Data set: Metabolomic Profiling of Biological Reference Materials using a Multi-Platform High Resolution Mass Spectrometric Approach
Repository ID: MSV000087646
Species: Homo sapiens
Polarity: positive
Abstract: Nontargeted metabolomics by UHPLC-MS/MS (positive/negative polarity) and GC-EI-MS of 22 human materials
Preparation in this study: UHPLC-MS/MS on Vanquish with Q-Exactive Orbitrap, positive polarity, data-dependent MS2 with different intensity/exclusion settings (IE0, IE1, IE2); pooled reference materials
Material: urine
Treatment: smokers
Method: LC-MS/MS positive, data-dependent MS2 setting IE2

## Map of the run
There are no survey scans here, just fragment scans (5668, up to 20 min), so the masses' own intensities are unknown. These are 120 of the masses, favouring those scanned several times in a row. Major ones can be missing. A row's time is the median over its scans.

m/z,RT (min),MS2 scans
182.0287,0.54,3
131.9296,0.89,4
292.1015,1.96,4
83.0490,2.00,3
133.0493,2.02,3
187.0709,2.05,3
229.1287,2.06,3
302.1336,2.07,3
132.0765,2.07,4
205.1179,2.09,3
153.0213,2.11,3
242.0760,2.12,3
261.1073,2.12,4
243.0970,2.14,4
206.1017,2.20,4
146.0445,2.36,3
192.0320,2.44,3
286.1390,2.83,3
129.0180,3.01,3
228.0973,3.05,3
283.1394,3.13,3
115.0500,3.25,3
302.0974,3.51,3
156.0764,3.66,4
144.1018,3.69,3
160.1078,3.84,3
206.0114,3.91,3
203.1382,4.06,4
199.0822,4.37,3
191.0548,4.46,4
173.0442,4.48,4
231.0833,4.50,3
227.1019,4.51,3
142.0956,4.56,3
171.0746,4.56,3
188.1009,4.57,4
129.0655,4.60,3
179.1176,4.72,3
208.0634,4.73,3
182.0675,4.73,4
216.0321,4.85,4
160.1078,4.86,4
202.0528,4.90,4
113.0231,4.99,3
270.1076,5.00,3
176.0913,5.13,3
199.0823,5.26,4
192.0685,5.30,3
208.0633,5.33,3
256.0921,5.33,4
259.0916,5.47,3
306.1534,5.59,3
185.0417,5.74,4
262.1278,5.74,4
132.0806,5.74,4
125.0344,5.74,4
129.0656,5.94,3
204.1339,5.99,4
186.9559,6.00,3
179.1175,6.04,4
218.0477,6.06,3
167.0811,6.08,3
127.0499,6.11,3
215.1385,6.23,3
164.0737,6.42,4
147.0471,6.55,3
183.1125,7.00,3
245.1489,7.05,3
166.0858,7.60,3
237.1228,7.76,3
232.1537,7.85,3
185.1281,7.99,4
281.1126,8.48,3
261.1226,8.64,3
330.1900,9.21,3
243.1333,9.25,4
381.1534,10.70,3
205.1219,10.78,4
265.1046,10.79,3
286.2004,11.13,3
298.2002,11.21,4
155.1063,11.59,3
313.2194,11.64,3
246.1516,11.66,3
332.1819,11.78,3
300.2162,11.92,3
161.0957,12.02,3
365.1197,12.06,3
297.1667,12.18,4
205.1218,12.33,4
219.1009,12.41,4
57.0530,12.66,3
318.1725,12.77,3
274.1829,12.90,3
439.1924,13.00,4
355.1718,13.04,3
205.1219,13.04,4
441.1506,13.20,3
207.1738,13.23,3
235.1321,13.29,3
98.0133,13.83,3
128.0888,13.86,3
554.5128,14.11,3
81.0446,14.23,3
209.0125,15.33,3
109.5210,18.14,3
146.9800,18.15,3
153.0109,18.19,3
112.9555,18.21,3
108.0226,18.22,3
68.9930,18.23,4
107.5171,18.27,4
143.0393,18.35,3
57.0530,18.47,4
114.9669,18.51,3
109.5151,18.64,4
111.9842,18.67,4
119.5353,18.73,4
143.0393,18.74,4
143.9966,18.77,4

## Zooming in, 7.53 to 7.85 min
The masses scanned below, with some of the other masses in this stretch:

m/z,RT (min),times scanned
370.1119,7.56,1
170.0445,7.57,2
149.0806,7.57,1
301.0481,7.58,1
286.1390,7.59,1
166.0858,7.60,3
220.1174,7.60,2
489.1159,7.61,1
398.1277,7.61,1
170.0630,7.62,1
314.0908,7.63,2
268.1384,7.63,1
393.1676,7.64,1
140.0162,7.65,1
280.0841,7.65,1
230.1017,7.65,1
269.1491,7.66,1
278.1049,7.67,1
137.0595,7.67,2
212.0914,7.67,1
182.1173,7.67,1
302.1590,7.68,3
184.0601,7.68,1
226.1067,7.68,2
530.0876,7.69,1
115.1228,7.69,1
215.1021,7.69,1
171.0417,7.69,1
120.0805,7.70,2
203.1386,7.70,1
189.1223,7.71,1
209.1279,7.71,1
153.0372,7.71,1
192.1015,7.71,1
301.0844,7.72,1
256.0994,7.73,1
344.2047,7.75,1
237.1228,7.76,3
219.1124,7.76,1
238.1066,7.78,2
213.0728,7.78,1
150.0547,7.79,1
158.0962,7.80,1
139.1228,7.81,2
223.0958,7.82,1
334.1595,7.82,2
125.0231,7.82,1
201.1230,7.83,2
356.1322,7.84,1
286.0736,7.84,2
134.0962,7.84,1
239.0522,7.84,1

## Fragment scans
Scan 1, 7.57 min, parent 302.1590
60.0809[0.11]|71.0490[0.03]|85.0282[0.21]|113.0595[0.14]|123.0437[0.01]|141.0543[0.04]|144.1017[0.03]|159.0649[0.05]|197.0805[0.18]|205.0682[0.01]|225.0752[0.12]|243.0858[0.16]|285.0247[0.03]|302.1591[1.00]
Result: Level 3: CAR 7:2;O2 | C14H23NO6 | [M+H]+. The places of the oxygens and of any double bond are not determined.
Peak formulas, by exact mass:
60.0809 = C3H10N+
71.0490 = C4H7O+
85.0282 = C4H5O2+
113.0595 = C6H9O2+
123.0437 = C7H7O2+
141.0543 = C7H9O3+
144.1017 = C7H14NO2+
159.0649 = C7H11O4+
197.0805 = C10H13O4+
225.0752 = C11H13O5+
243.0858 = C11H15O6+ (C3H9N lost)
302.1591 = C14H24NO6+ (precursor)

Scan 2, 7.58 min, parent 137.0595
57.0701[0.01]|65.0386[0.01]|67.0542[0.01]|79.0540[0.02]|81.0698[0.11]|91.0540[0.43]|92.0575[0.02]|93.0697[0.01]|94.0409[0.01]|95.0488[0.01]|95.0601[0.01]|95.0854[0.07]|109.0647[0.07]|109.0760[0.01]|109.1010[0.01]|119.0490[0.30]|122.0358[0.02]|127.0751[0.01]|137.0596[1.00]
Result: Composition C8H9O2+; not identified further. Possibly formed in the source.
Peak formulas, by exact mass:
81.0698 = C6H9+ (C2O2 lost)
91.0540 = C7H7+ (CH2O2 lost)
109.0647 = C7H9O+ (CO lost)
119.0490 = C8H7O+ (H2O lost)
137.0596 = C8H9O2+ (precursor)

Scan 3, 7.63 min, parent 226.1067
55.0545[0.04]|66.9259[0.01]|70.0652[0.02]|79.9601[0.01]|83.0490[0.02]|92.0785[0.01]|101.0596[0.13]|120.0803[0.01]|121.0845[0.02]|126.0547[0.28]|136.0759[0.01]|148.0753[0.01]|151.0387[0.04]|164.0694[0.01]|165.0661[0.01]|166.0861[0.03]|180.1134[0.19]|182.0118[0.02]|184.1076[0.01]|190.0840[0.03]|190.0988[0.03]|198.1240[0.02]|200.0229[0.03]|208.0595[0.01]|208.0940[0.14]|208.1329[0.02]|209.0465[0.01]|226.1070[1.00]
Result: Likely formula C11H15NO4 ([M+H]+, ion C11H16NO4+).
Peak formulas, by exact mass:
55.0545 = C4H7+
70.0652 = C4H8N+
83.0490 = C5H7O+
101.0596 = C5H9O2+
120.0803 = C8H10N+
126.0547 = C6H8NO2+
136.0759 = C8H10NO+ (C3H6O3 lost)
151.0387 = C8H7O3+ (C3H9NO lost)
164.0694 = C9H10NO2+ (C2H6O2 lost)
166.0861 = C9H12NO2+ (C2H4O2 lost)
226.1070 = C11H16NO4+ (precursor)

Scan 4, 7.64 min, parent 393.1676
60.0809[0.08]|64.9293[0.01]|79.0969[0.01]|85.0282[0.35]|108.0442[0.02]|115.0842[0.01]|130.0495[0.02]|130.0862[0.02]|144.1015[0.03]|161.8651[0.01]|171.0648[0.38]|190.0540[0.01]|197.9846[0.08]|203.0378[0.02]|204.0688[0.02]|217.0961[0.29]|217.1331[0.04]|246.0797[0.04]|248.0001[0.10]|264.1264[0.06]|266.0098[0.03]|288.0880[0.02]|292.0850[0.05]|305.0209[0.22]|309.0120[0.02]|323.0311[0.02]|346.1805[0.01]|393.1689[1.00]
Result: Ion formula probably C16H29N2O7S+. A better scan would help confirm this.
Structure candidates for C16H28N2O7S [M+H]+, most likely first:
CC(=O)NC(CSC(C)CC(=O)OC(CC(=O)[O-])C[N+](C)(C)C)C(=O)O (in silico) 9%
CC(=O)NC(CSCC(C)C(=O)OC(CC(=O)[O-])C[N+](C)(C)C)C(=O)O (in silico) 3%
something else 88%
Peak formulas, by exact mass:
60.0809 = C3H10N+
85.0282 = C4H5O2+
108.0442 = C6H6NO+
130.0495 = C5H8NO3+
130.0862 = C6H12NO2+
144.1015 = C7H14NO2+
171.0648 = C8H11O4+
197.9846 = C7H4NO4S+
203.0378 = C8H11O4S+
204.0688 = C8H14NO3S+
217.1331 = C13H17N2O+
246.0797 = C10H16NO4S+
264.1264 = C11H22NO4S+
292.0850 = C11H18NO6S+
393.1689 = C16H29N2O7S+ (precursor)

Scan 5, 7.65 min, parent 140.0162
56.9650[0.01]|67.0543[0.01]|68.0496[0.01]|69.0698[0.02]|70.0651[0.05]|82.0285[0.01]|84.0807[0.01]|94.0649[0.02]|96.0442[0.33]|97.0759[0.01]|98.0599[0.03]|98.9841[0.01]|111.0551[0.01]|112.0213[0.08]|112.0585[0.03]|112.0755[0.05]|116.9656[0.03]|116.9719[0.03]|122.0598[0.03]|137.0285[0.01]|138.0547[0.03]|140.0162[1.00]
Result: Likely formula C6H7NO2S ([M+H-H2O]+, ion C6H6NOS+). Class: Azoles. A better scan would help confirm this.
Structure candidates for C6H7NO2S [M+H-H2O]+, most likely first:
3-(1,3-thiazol-2-yl)propanoic acid, O=C(O)CCc1nccs1 12%
something else 88%
Peak formulas, by exact mass:
96.0442 = C5H6NO+ (CS lost)
112.0213 = C5H6NS+ (CO lost)
140.0162 = C6H6NOS+ (precursor)

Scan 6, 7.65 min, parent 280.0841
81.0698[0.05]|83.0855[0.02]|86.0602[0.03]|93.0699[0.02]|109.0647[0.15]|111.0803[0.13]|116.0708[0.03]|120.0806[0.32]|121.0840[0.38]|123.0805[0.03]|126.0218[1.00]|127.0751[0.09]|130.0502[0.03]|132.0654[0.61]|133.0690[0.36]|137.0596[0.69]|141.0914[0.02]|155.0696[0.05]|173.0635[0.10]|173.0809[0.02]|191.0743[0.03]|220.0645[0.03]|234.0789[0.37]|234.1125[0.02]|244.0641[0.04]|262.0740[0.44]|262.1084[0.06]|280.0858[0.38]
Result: Tentatively the lipid FA 8:2;O2 amide of taurine (C10H17NO6S, [M+H]+).
Peak formulas, by exact mass:
81.0698 = C6H9+
109.0647 = C7H9O+
111.0803 = C7H11O+
120.0806 = C8H10N+
126.0218 = C2H8NO3S+
127.0751 = C7H11O2+
132.0654 = C5H10NO3+
133.0690 = C6H13OS+
137.0596 = C8H9O2+
155.0696 = C8H11O3+
173.0635 = C8H13O2S+
234.0789 = C9H16NO4S+ (CH2O2 lost)
244.0641 = C10H14NO4S+ (2 H2O lost)
262.0740 = C10H16NO5S+ (H2O lost)
280.0858 = C10H18NO6S+ (precursor)

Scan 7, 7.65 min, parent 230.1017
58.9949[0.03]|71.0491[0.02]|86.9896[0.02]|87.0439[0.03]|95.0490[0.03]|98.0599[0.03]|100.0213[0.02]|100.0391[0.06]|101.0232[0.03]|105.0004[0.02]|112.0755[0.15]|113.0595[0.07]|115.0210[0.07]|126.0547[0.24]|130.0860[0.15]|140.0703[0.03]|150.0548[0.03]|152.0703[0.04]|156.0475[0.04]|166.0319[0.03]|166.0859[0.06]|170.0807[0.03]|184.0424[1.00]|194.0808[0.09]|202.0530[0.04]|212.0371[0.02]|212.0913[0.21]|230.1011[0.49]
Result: Likely formula C10H15NO5 ([M+H]+, ion C10H16NO5+).

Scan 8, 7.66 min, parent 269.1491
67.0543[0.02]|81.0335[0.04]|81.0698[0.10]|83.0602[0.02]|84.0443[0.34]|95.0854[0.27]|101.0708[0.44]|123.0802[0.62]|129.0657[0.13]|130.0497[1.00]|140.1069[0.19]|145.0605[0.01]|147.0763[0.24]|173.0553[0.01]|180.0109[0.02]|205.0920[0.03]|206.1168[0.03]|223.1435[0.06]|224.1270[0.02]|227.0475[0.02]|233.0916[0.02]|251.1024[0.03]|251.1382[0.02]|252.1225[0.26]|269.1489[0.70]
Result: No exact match. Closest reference: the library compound, CCCCC=CC(=O)NC(CCC(N)=O)C(=O)O ([M+H]+ 257.1496), shifted by +12.0000 (+C). 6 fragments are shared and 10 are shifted. So [M+H]+ of C13H20N2O4.
Peak formulas, by exact mass:
67.0543 = C5H7+
81.0698 = C6H9+
83.0602 = C4H7N2+
84.0443 = C4H6NO+
95.0854 = C7H11+
101.0708 = C4H9N2O+
123.0802 = C8H11O+
129.0657 = C5H9N2O2+
130.0497 = C5H8NO3+
140.1069 = C8H14NO+
147.0763 = C5H11N2O3+
206.1168 = C12H16NO2+ (CH5NO2 lost)
223.1435 = C12H19N2O2+ (CH2O2 lost)
224.1270 = C12H18NO3+ (CH3NO lost)
251.1382 = C13H19N2O3+ (H2O lost)
252.1225 = C13H18NO4+ (NH3 lost)
269.1489 = C13H21N2O4+ (precursor)

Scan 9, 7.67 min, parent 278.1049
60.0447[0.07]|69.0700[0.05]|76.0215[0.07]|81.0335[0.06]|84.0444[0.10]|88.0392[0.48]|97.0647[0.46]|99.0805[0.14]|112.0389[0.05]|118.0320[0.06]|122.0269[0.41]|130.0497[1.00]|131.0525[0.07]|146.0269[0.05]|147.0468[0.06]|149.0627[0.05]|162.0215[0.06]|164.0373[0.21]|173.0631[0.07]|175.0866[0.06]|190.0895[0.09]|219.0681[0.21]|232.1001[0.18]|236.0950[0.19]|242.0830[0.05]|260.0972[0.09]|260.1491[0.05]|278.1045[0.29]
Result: Likely formula C11H19NO5S ([M+H]+, ion C11H20NO5S+). Class: Carboxylic acids and derivatives.
Structure candidates for C11H19NO5S [M+H]+, most likely first:
CCCC(CC(=O)O)SCC(NC(C)=O)C(=O)O (in silico) 11%
6-(2-acetamido-2-carboxyethyl)sulfanylhexanoic acid, CC(=O)NC(CSCCCCCC(=O)O)C(=O)O 7%
something else 82%
Peak formulas, by exact mass:
60.0447 = C2H6NO+
69.0700 = C5H9+
76.0215 = C2H6NS+
81.0335 = C5H5O+
84.0444 = C4H6NO+
88.0392 = C3H6NO2+
97.0647 = C6H9O+
99.0805 = C6H11O+
112.0389 = C5H6NO2+
118.0320 = C4H8NOS+
122.0269 = C3H8NO2S+
130.0497 = C5H8NO3+
146.0269 = C5H8NO2S+
147.0468 = C6H11O2S+
149.0627 = C6H13O2S+
162.0215 = C5H8NO3S+
164.0373 = C5H10NO3S+
173.0631 = C8H13O2S+
190.0895 = C8H16NO2S+ (C3H4O3 lost)
219.0681 = C9H15O4S+ (C2H5NO lost)
232.1001 = C10H18NO3S+ (CH2O2 lost)
236.0950 = C9H18NO4S+ (C2H2O lost)
278.1045 = C11H20NO5S+ (precursor)

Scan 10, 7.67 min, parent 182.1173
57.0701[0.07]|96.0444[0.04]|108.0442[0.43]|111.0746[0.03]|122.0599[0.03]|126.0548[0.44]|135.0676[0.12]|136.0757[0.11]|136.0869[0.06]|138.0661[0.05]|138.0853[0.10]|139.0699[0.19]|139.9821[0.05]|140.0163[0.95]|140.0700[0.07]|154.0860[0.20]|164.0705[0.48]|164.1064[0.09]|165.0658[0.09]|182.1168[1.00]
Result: Likely formula C10H15NO2 ([M+H]+, ion C10H16NO2+).

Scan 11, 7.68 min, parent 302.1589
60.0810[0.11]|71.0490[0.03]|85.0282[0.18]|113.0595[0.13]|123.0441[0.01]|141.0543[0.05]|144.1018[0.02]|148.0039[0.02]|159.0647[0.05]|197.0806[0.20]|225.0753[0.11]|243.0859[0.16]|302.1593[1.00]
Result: Level 3: CAR 7:2;O2 | C14H23NO6 | [M+H]+.
Peak formulas, by exact mass:
60.0810 = C3H10N+
71.0490 = C4H7O+
85.0282 = C4H5O2+
113.0595 = C6H9O2+
123.0441 = C7H7O2+
141.0543 = C7H9O3+
144.1018 = C7H14NO2+
159.0647 = C7H11O4+
197.0806 = C10H13O4+
225.0753 = C11H13O5+
243.0859 = C11H15O6+ (C3H9N lost)
302.1593 = C14H24NO6+ (precursor)

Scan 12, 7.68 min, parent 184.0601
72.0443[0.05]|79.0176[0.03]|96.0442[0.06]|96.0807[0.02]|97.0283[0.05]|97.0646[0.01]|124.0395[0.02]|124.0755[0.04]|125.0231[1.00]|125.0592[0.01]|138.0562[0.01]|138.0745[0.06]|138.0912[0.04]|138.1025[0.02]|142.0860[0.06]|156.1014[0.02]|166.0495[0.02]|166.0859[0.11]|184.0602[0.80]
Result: Composition C8H10NO4+; not identified further. Class: Furans.
Peak formulas, by exact mass:
72.0443 = C3H6NO+
96.0442 = C5H6NO+ (C3H4O3 lost)
97.0283 = C5H5O2+ (C3H5NO2 lost)
125.0231 = C6H5O3+ (C2H5NO lost)
184.0602 = C8H10NO4+ (precursor)

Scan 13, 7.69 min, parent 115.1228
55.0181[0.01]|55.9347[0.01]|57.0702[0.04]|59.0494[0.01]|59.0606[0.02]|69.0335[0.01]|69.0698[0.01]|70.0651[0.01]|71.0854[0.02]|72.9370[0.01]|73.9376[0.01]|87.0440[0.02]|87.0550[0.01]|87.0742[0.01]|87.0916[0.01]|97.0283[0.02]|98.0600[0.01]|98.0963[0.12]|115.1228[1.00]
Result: Likely formula C6H14N2 ([M+H]+, ion C6H15N2+).
Peak formulas, by exact mass:
57.0702 = C4H9+ (C2H6N2 lost)
59.0606 = C2H7N2+ (C4H8 lost)
69.0698 = C5H9+ (CH6N2 lost)
70.0651 = C4H8N+ (C2H7N lost)
71.0854 = C5H11+ (CH4N2 lost)
87.0916 = C4H11N2+ (C2H4 lost)
98.0963 = C6H12N+ (NH3 lost)
115.1228 = C6H15N2+ (precursor)

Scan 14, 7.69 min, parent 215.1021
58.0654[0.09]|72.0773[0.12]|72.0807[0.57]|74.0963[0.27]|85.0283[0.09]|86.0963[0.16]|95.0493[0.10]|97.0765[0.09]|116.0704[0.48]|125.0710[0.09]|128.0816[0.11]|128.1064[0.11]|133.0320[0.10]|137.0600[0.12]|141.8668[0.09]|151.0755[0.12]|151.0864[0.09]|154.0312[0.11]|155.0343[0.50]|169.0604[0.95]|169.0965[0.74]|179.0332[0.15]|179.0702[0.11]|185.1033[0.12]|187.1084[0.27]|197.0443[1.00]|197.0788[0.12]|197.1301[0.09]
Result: Likely formula C9H14N2O4 ([M+H]+, ion C9H15N2O4+).
Peak formulas, by exact mass:
58.0654 = C3H8N+
72.0807 = C4H10N+
74.0963 = C4H12N+
85.0283 = C4H5O2+
86.0963 = C5H12N+
95.0493 = C6H7O+
97.0765 = C5H9N2+
116.0704 = C5H10NO2+ (C4H5NO2 lost)
125.0710 = C6H9N2O+ (C3H6O3 lost)
128.1064 = C7H14NO+ (C2HNO3 lost)
137.0600 = C8H9O2+ (CH6N2O2 lost)
151.0864 = C8H11N2O+ (CH2O2 + H2O lost)
155.0343 = C7H7O4+ (C2H8N2 lost)
169.0604 = C7H9N2O3+ (C2H6O lost)
169.0965 = C8H13N2O2+ (CH2O2 lost)
187.1084 = C8H15N2O3+ (CO lost)

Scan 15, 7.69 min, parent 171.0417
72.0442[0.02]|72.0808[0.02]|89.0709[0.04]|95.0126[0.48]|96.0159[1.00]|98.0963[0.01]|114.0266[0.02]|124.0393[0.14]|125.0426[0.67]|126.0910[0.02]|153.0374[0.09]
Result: Ion formula probably C9H8NaO2+. Another ion of the same compound would help confirm this. Much of the strong signal is not assigned to this ion.

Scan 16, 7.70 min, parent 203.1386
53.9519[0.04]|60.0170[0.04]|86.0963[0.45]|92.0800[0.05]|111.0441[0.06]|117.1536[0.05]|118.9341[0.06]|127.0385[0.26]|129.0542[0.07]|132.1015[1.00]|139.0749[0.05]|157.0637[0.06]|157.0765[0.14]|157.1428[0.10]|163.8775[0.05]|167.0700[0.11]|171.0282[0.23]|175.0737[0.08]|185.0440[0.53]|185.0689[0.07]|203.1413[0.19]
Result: Likely formula C9H18N2O3 ([M+H]+, ion C9H19N2O3+). Class: Carboxylic acids and derivatives.
Structure candidates for C9H18N2O3 [M+H]+, most likely first:
Ala-Ile, CCC(C)C(NC(=O)C(C)N)C(=O)O 36%
Ala-Leu, CC(C)CC(NC(=O)C(C)N)C(=O)O 11%
something else 53%
Peak formulas, by exact mass:
86.0963 = C5H12N+
111.0441 = C6H7O2+
129.0542 = C6H9O3+ (C3H10N2 lost)
132.1015 = C6H14NO2+ (C3H5NO lost)
139.0749 = C8H11O2+

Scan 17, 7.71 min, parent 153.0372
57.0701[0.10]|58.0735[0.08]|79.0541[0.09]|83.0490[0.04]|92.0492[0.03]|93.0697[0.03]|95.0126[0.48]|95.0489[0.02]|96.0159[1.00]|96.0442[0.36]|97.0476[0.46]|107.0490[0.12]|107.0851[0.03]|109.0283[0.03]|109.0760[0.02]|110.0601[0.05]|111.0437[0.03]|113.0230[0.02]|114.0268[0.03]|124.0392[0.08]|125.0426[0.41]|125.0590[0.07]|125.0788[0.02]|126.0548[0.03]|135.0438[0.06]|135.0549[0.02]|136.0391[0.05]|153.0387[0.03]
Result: Composition C7H6NO3+; not identified further. What was isolated is the M+1 isotope of that ion.

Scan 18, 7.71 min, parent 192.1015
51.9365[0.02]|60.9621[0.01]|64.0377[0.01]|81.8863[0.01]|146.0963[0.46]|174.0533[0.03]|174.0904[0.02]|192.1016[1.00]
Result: Composition C11H14NO2+; not identified further.
Peak formulas, by exact mass:
146.0963 = C10H12N+ (CH2O2 lost)
174.0904 = C11H12NO+ (H2O lost)
192.1016 = C11H14NO2+ (precursor)

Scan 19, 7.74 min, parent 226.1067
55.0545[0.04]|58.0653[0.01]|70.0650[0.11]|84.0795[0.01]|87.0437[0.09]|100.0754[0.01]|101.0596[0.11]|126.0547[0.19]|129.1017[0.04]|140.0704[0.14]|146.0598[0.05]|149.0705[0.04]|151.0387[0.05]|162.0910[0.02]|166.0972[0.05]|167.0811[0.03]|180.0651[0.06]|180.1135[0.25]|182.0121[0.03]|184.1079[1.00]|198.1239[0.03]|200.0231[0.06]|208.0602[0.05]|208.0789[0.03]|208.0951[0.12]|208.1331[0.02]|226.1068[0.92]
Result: Composition C11H16NO4+; not identified further. A better scan would help confirm this.

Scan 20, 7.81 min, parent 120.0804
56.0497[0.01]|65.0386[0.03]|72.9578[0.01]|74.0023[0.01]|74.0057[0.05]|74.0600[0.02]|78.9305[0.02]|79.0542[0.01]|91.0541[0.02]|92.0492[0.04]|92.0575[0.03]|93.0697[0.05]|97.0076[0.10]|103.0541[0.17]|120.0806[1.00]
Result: Composition C8H10N+; not identified further.
Peak formulas, by exact mass:
56.0497 = C3H6N+ (C5H4 lost)
65.0386 = C5H5+ (C3H5N lost)
79.0542 = C6H7+ (C2H3N lost)
91.0541 = C7H7+ (CH3N lost)
92.0492 = C6H6N+ (C2H4 lost)
93.0697 = C7H9+ (HCN lost)
103.0541 = C8H7+ (NH3 lost)
120.0806 = C8H10N+ (precursor)

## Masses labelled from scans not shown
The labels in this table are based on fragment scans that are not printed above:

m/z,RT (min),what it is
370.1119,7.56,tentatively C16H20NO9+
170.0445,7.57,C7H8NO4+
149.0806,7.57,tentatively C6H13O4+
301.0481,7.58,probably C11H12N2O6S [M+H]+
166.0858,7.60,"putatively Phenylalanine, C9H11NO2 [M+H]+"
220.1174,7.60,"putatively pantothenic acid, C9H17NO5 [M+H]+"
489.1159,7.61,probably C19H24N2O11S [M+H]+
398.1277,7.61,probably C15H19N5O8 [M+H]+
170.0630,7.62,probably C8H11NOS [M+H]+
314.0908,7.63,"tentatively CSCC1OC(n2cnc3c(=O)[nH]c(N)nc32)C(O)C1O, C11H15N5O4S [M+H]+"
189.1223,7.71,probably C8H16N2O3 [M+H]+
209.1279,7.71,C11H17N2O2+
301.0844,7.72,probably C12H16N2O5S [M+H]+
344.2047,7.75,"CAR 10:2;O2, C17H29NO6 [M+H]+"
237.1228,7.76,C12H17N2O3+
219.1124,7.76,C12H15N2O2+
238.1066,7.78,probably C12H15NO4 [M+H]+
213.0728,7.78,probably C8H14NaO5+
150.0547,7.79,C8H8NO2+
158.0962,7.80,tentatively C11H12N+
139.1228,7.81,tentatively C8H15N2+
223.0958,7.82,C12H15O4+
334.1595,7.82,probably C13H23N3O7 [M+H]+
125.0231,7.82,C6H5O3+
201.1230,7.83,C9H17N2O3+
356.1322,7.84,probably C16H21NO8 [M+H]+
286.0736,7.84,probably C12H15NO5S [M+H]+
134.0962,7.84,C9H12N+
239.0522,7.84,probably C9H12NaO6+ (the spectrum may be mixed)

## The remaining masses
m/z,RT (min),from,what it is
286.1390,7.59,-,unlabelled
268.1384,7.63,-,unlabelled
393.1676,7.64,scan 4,tentatively C16H29N2O7S+
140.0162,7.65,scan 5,probably C6H7NO2S [M+H-H2O]+
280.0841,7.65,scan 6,"tentatively FA 8:2;O2 amide of taurine, C10H17NO6S [M+H]+"
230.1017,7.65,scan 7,probably C10H15NO5 [M+H]+
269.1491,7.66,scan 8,probably C13H20N2O4 [M+H]+
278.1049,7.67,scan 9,probably C11H19NO5S [M+H]+
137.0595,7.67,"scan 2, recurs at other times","C8H9O2+ (perhaps background, or a peak's tail)"
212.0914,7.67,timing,probably [M+H-H2O]+ of the molecule that gives 230.1017 (C10H15NO5)
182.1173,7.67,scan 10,probably C10H15NO2 [M+H]+
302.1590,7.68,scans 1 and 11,"CAR 7:2;O2, C14H23NO6 [M+H]+"
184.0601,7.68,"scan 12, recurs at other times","C8H10NO4+ (perhaps background, or a peak's tail)"
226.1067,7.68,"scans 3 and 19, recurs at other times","probably C11H15NO4 [M+H]+ (perhaps background, or a peak's tail)"
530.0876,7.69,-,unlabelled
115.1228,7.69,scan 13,probably C6H14N2 [M+H]+
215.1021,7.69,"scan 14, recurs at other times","probably C9H14N2O4 [M+H]+ (perhaps background, or a peak's tail)"
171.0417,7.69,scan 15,tentatively C9H8NaO2+ (the spectrum may be mixed)
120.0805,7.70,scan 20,C8H10N+
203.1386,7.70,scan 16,probably C9H18N2O3 [M+H]+
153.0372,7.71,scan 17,perhaps an isotope peak of C7H6NO3+
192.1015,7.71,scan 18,C11H14NO2+
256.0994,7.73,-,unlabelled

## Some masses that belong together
- At 7.65 min, 2 masses probably come from one molecule, C10H15NO5: 230.1017 [M+H]+ and 212.0914 [M+H-H2O]+.